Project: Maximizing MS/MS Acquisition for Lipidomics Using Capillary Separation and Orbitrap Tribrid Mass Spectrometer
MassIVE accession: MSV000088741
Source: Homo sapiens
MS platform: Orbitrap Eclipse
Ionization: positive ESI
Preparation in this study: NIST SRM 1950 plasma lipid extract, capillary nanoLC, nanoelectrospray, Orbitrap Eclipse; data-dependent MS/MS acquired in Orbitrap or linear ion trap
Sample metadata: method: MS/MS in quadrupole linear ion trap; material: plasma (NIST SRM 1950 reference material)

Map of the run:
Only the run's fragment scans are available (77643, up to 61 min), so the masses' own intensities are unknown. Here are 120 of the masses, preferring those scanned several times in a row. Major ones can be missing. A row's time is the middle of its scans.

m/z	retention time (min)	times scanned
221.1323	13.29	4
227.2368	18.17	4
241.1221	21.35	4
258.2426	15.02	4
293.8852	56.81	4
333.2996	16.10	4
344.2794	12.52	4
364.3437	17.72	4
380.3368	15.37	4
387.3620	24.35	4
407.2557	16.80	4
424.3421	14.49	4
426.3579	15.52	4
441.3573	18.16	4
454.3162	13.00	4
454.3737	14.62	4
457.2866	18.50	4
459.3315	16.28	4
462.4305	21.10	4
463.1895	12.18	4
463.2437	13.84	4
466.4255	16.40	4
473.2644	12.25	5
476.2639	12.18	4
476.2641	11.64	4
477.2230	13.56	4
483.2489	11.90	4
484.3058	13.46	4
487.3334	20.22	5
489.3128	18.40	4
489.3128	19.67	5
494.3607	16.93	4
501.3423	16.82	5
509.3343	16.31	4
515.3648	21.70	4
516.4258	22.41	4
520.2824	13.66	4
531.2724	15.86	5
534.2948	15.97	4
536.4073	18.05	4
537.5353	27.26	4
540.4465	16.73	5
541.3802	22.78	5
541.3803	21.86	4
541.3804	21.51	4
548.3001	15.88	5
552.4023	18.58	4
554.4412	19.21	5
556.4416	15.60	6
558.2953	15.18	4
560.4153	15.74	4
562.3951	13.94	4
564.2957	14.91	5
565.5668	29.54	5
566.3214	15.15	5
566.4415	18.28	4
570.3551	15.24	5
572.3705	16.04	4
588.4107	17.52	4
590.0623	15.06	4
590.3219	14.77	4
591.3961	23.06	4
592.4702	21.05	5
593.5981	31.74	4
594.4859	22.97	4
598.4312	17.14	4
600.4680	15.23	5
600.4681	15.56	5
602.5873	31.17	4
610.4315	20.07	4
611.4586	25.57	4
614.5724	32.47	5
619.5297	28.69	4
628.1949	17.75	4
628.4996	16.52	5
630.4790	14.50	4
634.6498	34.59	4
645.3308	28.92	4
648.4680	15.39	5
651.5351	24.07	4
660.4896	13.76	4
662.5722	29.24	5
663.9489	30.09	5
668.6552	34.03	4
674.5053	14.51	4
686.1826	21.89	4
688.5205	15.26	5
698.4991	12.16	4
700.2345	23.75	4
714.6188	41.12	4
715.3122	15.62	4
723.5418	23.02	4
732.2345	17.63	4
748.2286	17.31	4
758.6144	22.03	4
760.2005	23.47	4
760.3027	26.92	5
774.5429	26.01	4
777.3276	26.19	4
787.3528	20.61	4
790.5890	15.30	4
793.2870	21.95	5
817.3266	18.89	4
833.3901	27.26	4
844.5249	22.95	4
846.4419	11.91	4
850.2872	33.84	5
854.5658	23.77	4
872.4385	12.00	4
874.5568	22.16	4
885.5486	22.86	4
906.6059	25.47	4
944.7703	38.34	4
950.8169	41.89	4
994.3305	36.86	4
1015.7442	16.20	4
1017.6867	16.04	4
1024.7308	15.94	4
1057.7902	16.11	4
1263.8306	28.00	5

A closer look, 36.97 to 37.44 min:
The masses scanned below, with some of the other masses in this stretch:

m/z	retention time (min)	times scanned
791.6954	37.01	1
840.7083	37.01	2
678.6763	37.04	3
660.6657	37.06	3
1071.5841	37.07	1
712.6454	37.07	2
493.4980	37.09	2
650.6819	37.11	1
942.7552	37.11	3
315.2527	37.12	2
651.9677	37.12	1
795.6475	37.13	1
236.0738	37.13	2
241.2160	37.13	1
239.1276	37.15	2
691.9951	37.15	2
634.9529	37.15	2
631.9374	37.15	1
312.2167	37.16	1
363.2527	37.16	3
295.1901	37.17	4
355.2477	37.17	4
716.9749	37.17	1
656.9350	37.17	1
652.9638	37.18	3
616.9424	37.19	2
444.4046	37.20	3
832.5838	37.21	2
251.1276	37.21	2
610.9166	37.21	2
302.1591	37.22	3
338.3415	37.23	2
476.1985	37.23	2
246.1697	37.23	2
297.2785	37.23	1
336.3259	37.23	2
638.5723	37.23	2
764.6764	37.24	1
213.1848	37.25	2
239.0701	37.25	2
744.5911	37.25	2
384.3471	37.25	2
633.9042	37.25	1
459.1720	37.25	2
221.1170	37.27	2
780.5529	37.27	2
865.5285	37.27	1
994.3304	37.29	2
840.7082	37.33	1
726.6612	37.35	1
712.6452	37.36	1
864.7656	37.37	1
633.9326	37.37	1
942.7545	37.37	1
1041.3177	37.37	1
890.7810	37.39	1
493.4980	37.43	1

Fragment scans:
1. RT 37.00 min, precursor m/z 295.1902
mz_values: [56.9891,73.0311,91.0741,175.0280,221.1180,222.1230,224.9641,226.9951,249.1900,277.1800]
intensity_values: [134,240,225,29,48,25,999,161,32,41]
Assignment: Likely siloxane background ion. A better scan would help confirm this. (p = 0.93)

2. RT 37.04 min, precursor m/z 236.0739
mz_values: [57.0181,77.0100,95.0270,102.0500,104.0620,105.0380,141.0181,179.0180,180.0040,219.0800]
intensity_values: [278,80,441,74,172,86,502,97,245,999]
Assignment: No confident formula. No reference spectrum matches.

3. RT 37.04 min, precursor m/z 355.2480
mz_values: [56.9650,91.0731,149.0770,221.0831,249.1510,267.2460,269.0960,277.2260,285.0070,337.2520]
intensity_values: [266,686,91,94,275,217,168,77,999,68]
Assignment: Likely siloxane background ion. A better scan would help confirm this. (p = 0.93)

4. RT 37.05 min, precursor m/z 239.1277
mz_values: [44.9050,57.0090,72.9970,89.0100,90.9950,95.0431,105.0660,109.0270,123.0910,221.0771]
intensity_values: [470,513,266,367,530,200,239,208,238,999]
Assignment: No confident formula. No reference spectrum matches.

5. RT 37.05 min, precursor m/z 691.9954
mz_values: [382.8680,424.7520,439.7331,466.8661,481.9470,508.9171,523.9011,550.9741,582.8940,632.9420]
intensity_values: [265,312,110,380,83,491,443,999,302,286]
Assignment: Likely inorganic or metal-containing ion. (p = 0.65)

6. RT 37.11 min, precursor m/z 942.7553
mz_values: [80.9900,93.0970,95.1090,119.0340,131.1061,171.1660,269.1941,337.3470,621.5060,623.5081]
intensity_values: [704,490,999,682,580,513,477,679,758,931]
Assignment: Ion formula probably C61H100NO6+. Much of the strong signal is not assigned to this ion.

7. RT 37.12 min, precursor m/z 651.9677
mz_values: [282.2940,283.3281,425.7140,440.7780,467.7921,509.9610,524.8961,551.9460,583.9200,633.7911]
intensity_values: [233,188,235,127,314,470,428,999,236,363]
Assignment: Likely inorganic or metal-containing ion. (p = 0.65)

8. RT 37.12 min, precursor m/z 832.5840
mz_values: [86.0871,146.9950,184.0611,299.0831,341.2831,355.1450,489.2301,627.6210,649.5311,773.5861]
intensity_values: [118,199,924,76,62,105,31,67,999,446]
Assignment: C46H84NNaO8P+; most likely C46H84NO8P as [M+Na]+. No structure assigned. (p = 0.89). Class: Glycerophospholipids. A better scan would help confirm this.
Assigned peaks:
  341.2831 C24H37O+

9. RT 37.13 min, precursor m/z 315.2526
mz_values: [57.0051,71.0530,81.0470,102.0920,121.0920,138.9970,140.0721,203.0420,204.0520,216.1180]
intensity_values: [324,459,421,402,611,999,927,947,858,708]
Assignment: Ion formula probably C18H35O4+. A better scan would help confirm this. Much of the strong signal is not assigned to this ion.

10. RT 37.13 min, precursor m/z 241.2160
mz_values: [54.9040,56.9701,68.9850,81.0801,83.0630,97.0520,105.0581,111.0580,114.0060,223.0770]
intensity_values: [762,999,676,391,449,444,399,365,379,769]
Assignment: No confident formula. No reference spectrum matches.

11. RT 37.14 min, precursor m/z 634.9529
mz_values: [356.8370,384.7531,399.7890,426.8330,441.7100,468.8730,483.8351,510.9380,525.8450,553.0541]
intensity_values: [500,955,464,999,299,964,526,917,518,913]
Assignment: Likely inorganic or metal-containing ion. (p = 0.65)

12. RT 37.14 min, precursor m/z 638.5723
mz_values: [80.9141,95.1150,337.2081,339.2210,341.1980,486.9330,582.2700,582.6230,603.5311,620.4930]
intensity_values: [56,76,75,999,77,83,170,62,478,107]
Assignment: Ion formula probably C39H76NO5+.

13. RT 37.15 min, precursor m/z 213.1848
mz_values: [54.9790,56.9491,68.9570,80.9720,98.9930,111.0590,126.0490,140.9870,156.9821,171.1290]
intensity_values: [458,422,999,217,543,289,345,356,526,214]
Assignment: Ion formula probably C13H25O2+. Much of the strong signal is not assigned to this ion.

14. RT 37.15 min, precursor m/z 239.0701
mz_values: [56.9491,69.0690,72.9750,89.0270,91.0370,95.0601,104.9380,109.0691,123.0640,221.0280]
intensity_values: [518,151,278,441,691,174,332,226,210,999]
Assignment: No confident formula. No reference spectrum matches.

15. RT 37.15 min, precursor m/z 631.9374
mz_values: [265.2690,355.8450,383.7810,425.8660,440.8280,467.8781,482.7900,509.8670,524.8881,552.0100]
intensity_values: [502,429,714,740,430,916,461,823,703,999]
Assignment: Likely inorganic or metal-containing ion. (p = 0.65)

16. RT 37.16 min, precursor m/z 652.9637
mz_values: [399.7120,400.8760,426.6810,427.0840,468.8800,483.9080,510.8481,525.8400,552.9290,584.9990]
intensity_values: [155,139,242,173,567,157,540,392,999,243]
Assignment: Likely inorganic or metal-containing ion. (p = 0.65)

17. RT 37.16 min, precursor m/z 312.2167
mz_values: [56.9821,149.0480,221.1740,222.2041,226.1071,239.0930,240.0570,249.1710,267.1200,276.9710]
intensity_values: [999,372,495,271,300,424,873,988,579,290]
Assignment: Ion formula probably C17H30NO4+. Much of the strong signal is not assigned to this ion.

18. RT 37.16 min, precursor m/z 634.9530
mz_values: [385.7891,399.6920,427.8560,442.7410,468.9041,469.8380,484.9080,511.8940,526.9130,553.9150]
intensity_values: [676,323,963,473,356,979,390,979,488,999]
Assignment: Likely inorganic or metal-containing ion. (p = 0.65)

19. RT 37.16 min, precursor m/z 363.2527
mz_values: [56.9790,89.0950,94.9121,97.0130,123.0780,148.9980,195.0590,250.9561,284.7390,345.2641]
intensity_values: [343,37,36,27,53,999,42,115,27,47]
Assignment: Ion formula C22H35O4+; adduct and structure open. A better scan would help confirm this. Much of the strong signal is not assigned to this ion.

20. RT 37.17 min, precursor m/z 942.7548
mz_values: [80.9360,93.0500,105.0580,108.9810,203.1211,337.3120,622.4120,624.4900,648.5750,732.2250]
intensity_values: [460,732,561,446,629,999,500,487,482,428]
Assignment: Ion formula probably C61H100NO6+. Much of the strong signal is not assigned to this ion.

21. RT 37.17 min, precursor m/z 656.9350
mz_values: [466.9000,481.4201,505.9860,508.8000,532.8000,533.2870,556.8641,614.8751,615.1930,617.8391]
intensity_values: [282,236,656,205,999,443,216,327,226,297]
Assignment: Likely inorganic or metal-containing ion. (p = 0.65)

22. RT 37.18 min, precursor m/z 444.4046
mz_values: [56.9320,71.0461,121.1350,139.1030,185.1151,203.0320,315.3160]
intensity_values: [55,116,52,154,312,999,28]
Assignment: Ion formula probably C26H54NO4+.

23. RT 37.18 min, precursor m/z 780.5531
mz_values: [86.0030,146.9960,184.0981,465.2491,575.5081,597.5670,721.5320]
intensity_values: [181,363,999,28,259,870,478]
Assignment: C42H80NNaO8P+; most likely C42H80NO8P as [M+Na]+. No structure assigned. A better scan would help confirm this. (p = 0.82)

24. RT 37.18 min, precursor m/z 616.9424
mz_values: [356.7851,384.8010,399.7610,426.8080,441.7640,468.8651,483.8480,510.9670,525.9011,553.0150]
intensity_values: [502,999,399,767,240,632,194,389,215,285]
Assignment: Likely inorganic or metal-containing ion. (p = 0.65)

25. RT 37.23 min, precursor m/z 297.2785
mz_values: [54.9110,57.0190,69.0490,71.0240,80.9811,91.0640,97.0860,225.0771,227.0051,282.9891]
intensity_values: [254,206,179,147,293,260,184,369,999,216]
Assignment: No confident formula. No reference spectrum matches.

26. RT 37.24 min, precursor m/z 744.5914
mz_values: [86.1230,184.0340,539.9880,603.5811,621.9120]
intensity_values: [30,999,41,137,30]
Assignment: Ion formula probably C42H83NO7P+. This ion alone may not settle the call. Much of the strong signal is not assigned to this ion.

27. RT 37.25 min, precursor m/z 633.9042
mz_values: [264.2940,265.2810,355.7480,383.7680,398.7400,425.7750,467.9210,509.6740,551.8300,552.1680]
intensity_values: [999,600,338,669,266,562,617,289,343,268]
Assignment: Likely inorganic or metal-containing ion. (p = 0.65)

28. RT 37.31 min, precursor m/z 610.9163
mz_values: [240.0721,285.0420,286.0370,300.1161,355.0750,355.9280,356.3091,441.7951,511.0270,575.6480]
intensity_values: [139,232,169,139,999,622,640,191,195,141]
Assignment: No confident formula. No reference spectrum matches.

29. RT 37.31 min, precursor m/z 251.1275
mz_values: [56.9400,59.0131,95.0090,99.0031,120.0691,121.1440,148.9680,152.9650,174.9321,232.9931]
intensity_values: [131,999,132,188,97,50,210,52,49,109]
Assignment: Ion formula probably C14H19O4+. (p = 0.57).
Assigned peaks:
  59.0131 C2H3O2+

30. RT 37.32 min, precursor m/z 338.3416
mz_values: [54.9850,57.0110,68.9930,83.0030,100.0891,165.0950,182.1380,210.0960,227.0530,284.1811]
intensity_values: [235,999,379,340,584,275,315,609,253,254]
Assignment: No confident formula. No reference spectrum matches.

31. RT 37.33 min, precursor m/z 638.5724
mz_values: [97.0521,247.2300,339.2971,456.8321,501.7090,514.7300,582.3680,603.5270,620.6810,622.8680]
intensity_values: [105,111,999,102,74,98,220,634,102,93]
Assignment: Ion formula probably C39H76NO5+. Much of the strong signal is not assigned to this ion.

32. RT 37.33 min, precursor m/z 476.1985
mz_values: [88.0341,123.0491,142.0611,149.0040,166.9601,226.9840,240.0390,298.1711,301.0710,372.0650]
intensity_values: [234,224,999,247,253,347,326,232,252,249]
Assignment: No confident formula. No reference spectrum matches.

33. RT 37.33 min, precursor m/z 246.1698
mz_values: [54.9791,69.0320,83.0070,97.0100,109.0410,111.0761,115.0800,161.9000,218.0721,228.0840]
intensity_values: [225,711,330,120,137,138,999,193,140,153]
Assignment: Ion formula probably C12H24NO4+. Much of the strong signal is not assigned to this ion.

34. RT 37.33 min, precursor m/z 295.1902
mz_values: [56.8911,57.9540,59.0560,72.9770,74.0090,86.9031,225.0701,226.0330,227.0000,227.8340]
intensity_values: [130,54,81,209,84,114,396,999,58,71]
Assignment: Likely siloxane background ion. A better scan would help confirm this. (p = 0.93)

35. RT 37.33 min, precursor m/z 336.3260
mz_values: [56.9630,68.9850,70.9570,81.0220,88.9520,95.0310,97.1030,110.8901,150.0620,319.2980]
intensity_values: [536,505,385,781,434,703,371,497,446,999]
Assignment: Ion formula probably C22H42NO+.

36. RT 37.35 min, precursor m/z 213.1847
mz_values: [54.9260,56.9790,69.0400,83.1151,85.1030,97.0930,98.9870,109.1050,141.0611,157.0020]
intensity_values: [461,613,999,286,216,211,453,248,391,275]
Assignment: Ion formula probably C13H25O2+. Much of the strong signal is not assigned to this ion.

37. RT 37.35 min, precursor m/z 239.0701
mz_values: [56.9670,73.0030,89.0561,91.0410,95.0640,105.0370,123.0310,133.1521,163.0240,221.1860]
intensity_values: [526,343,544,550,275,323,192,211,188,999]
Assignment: No confident formula. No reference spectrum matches.

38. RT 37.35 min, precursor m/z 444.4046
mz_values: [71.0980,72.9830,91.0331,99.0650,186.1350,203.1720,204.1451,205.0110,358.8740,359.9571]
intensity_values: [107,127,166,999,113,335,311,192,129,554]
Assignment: Ion formula probably C26H54NO4+. Much of the strong signal is not assigned to this ion.

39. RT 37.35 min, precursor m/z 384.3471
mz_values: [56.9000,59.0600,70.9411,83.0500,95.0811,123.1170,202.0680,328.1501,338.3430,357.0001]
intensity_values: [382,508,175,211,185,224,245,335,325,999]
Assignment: Ion formula probably C23H46NO3+. Much of the strong signal is not assigned to this ion.

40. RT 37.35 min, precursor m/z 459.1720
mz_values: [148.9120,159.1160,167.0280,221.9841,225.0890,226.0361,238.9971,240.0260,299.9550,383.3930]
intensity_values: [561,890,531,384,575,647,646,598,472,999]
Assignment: No confident formula. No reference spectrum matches.

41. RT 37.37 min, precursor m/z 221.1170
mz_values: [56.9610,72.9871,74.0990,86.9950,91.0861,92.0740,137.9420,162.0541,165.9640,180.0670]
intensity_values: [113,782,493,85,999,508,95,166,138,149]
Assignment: Precursor loses C5H7NO3 to 92.0740. No confident formula. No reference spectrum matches.

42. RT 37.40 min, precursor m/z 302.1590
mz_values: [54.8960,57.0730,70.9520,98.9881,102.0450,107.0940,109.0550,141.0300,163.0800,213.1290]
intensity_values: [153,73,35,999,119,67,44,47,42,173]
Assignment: Ion formula C14H24NO6+; adduct and structure open. A better scan would help confirm this. Much of the strong signal is not assigned to this ion.

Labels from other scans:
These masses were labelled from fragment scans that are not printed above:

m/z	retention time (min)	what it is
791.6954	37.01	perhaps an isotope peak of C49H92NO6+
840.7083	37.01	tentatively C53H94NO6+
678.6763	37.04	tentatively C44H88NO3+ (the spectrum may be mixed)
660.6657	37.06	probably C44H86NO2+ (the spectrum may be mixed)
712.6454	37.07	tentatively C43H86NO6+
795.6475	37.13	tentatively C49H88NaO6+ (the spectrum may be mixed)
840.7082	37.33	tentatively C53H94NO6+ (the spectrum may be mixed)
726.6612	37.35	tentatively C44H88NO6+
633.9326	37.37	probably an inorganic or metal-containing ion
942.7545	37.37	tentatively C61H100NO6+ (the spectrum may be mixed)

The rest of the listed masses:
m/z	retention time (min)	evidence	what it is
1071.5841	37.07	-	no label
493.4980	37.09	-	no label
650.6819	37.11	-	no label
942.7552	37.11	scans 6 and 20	tentatively C61H100NO6+ (the spectrum may be mixed)
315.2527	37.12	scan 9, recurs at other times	tentatively C18H35O4+ (the spectrum may be mixed) (perhaps background, or a peak's tail)
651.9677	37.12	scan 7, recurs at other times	probably an inorganic or metal-containing ion (perhaps background, or a peak's tail)
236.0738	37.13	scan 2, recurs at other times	no label (perhaps background, or a peak's tail)
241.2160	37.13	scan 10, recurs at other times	no label (perhaps background, or a peak's tail)
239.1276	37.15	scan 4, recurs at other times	no label (perhaps background, or a peak's tail)
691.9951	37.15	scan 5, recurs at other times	probably an inorganic or metal-containing ion (perhaps background, or a peak's tail)
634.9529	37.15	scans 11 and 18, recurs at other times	probably an inorganic or metal-containing ion (perhaps background, or a peak's tail)
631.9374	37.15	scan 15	probably an inorganic or metal-containing ion
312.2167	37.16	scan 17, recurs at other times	tentatively C17H30NO4+ (the spectrum may be mixed) (perhaps background, or a peak's tail)
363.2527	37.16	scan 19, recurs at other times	probably C22H35O4+ (the spectrum may be mixed) (perhaps background, or a peak's tail)
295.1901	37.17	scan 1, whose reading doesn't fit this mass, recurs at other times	no label (perhaps background, or a peak's tail)
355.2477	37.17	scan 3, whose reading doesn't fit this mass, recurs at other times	no label (perhaps background, or a peak's tail)
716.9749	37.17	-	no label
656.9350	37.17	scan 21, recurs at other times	probably an inorganic or metal-containing ion (perhaps background, or a peak's tail)
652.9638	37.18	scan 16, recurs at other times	probably an inorganic or metal-containing ion (perhaps background, or a peak's tail)
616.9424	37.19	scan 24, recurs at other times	probably an inorganic or metal-containing ion (perhaps background, or a peak's tail)
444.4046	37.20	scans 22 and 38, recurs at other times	tentatively C26H54NO4+ (perhaps background, or a peak's tail)
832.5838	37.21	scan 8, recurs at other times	probably C46H84NO8P [M+Na]+ (perhaps background, or a peak's tail)
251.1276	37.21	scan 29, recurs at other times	tentatively C14H19O4+ (perhaps background, or a peak's tail)
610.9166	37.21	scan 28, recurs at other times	no label (perhaps background, or a peak's tail)
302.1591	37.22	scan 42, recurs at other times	probably C14H24NO6+ (the spectrum may be mixed) (perhaps background, or a peak's tail)
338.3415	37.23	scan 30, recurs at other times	no label (perhaps background, or a peak's tail)
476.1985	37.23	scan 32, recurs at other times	no label (perhaps background, or a peak's tail)
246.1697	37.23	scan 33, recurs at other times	tentatively C12H24NO4+ (the spectrum may be mixed) (perhaps background, or a peak's tail)
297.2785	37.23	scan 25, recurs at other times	no label (perhaps background, or a peak's tail)
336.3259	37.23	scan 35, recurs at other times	tentatively C22H42NO+ (perhaps background, or a peak's tail)
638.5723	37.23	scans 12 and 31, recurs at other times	tentatively C39H76NO5+ (perhaps background, or a peak's tail)
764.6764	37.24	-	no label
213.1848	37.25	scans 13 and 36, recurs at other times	tentatively C13H25O2+ (the spectrum may be mixed) (perhaps background, or a peak's tail)
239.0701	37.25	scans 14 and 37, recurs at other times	no label (perhaps background, or a peak's tail)
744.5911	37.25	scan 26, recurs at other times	tentatively C42H83NO7P+ (the spectrum may be mixed) (perhaps background, or a peak's tail)
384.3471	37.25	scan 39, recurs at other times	tentatively C23H46NO3+ (the spectrum may be mixed) (perhaps background, or a peak's tail)
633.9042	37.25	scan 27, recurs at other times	probably an inorganic or metal-containing ion (perhaps background, or a peak's tail)
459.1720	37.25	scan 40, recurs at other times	no label (perhaps background, or a peak's tail)
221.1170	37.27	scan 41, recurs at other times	no label (perhaps background, or a peak's tail)
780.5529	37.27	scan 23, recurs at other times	probably C42H80NO8P [M+Na]+ (perhaps background, or a peak's tail)
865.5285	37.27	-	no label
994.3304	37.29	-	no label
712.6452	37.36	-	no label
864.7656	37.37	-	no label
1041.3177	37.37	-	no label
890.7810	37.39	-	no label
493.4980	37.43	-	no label